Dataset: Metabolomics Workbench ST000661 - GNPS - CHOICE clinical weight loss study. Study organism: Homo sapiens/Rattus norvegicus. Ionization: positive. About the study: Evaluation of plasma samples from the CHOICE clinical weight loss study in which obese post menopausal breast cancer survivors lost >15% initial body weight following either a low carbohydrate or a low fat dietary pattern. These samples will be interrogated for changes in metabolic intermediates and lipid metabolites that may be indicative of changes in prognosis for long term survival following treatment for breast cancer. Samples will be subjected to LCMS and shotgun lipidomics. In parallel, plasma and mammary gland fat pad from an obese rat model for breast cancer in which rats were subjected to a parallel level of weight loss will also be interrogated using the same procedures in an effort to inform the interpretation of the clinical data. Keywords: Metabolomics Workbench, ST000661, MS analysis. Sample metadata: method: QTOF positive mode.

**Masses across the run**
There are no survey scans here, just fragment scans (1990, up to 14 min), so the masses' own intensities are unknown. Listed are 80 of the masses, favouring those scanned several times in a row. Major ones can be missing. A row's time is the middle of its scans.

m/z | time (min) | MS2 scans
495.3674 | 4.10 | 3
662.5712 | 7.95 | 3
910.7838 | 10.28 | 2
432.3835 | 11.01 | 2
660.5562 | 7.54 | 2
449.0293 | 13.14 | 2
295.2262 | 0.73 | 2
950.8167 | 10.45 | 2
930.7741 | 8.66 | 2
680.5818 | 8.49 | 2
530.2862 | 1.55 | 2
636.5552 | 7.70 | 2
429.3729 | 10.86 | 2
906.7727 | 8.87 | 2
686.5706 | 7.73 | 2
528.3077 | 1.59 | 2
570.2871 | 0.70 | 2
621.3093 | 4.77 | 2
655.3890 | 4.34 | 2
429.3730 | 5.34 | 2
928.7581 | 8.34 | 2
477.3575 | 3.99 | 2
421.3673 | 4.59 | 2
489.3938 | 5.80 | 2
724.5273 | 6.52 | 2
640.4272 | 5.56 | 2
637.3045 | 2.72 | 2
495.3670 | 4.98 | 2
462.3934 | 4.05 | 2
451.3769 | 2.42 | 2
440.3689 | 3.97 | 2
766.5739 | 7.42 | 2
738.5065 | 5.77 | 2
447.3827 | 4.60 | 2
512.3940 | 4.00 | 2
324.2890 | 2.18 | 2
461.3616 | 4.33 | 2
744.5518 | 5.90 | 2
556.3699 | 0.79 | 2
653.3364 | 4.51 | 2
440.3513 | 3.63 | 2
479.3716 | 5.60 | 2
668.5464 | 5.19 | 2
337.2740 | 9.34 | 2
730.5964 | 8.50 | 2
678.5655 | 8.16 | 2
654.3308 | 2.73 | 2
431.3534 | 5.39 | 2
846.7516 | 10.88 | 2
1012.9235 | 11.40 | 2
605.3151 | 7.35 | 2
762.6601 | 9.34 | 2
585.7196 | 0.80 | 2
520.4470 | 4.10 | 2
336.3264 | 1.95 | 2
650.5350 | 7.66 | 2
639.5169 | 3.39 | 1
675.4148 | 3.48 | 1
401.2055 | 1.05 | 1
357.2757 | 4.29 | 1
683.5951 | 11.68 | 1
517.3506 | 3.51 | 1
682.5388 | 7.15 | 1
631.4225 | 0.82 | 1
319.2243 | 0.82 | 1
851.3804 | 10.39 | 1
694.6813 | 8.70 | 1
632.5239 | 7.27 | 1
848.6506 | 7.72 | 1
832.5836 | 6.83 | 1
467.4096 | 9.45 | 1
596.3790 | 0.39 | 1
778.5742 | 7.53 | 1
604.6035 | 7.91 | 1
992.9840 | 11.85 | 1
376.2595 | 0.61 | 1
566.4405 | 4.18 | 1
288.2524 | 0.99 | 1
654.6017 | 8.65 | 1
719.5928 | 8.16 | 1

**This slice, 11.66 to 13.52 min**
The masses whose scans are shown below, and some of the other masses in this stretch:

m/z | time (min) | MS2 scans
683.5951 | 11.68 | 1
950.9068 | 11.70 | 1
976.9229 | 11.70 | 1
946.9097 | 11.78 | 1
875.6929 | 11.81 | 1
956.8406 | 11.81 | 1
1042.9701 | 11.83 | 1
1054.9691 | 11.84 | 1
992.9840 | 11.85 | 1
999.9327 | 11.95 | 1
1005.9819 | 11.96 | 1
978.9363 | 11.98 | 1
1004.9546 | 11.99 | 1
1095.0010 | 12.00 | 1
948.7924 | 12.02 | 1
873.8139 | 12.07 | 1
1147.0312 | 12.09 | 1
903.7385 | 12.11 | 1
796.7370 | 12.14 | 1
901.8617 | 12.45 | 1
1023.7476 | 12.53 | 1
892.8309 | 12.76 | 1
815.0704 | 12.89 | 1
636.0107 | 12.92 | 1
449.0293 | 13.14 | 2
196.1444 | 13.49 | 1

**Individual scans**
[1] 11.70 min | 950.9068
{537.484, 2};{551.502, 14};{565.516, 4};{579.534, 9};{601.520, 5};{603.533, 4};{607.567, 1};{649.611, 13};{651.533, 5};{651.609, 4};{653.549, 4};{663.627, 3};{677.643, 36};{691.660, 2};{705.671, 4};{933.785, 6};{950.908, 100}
[M+NH4]+ of TG 57:0, C60H116O6 (rule-based lipid annotation).
Peak assignments: 551.502 = C35H67O4+; 579.534 = C37H71O4+; 649.611 = C42H81O4+; 663.627 = C43H83O4+; 677.643 = C44H85O4+; 691.660 = C45H87O4+; 950.908 = C60H120NO6+ (precursor)

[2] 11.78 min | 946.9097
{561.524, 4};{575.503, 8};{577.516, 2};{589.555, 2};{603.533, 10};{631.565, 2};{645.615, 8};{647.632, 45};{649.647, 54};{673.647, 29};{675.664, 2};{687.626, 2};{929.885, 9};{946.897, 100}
Best ion formula, uncertain: C61H120NO5+.
Peak assignments: 561.524 = C37H69O3+; 589.555 = C39H73O3+; 647.632 = C43H83O3+; 649.647 = C43H85O3+; 673.647 = C45H85O3+

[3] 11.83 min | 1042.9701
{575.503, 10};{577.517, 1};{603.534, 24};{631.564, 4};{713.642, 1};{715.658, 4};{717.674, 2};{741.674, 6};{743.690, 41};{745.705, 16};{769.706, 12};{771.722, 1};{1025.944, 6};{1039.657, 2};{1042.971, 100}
Best ion formula, uncertain: C67H128NO6+.
Peak assignments: 575.503 = C37H67O4+; 603.534 = C39H71O4+; 631.564 = C41H75O4+; 715.658 = C47H87O4+; 717.674 = C47H89O4+; 741.674 = C49H89O4+; 743.690 = C49H91O4+; 745.705 = C49H93O4+; 769.706 = C51H93O4+; 1025.944 = C67H125O6+ (loss of NH3); 1042.971 = C67H128NO6+ (precursor)

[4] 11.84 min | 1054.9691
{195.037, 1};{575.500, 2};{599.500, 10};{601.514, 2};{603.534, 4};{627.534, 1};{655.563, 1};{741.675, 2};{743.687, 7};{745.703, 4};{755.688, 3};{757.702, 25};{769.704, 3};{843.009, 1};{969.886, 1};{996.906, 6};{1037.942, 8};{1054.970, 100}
Composition C68H128NO6+; not identified further.

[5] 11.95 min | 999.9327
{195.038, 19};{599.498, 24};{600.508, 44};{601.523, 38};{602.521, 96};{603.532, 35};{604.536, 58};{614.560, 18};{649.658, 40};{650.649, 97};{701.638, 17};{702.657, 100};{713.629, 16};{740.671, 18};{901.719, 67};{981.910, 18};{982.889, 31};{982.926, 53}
Best ion formula, uncertain: C65H123O6+.

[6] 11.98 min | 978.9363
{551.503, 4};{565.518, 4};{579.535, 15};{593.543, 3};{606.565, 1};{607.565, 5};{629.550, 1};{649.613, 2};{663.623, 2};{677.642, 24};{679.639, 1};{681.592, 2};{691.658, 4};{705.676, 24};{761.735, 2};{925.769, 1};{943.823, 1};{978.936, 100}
Lipid: TG 59:0 (C62H120O6, [M+NH4]+).
Peak assignments: 551.503 = C35H67O4+; 565.518 = C36H69O4+; 579.535 = C37H71O4+; 607.565 = C39H75O4+; 649.613 = C42H81O4+; 677.642 = C44H85O4+; 691.658 = C45H87O4+; 705.676 = C46H89O4+; 761.735 = C50H97O4+; 978.936 = C62H124NO6+ (precursor)

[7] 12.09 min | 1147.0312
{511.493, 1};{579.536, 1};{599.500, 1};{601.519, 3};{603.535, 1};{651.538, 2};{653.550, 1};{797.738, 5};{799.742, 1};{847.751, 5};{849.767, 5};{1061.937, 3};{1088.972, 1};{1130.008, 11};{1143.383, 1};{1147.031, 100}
Composition C75H136NO6+; not identified further. Likely class: Glycerolipids.
Peak assignments: 651.538 = C43H71O4+; 653.550 = C43H73O4+; 797.738 = C53H97O4+; 847.751 = C57H99O4+; 849.767 = C57H101O4+; 1061.937 = C69H123NO6+•; 1130.008 = C75H133O6+ (loss of NH3); 1147.031 = C75H136NO6+ (precursor)

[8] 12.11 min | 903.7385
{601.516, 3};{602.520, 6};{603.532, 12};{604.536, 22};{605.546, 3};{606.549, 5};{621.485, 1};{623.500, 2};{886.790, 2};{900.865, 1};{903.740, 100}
Composition C57H100NaO6+; not identified further. This ion alone may not settle the call.

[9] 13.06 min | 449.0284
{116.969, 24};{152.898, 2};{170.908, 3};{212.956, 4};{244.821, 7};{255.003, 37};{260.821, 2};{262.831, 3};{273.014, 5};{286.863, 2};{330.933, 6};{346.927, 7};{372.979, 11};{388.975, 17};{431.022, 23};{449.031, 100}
Likely inorganic or metal-containing ion.

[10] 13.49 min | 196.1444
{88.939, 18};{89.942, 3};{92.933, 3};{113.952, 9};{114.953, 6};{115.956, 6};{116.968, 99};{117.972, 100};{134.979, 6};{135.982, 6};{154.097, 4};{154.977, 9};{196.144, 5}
Best ion formula, uncertain: C10H18N3O+. This ion alone may not settle the call. Much of the strong signal is not assigned to this ion.

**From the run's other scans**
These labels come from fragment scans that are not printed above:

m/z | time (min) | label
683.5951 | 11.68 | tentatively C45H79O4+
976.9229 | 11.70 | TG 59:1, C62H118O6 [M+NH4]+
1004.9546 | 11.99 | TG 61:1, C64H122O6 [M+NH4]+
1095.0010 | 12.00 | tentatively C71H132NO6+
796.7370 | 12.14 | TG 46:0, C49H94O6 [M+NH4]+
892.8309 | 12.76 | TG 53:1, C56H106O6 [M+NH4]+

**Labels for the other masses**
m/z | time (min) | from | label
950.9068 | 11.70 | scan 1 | TG 57:0, C60H116O6 [M+NH4]+
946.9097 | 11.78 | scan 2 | tentatively C61H120NO5+
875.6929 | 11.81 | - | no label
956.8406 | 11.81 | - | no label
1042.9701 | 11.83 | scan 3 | tentatively C67H128NO6+
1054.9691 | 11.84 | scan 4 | probably C68H128NO6+
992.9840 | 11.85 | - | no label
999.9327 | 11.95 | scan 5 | tentatively C65H123O6+
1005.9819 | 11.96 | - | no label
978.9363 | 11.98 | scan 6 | TG 59:0, C62H120O6 [M+NH4]+
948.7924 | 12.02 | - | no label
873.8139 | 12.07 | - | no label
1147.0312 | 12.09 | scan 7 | C75H136NO6+
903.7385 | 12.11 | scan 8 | probably C57H100NaO6+
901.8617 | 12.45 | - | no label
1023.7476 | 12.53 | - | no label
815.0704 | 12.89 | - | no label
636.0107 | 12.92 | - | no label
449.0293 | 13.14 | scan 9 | probably an inorganic or metal-containing ion
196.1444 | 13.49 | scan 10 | tentatively C10H18N3O+ (the spectrum may be mixed)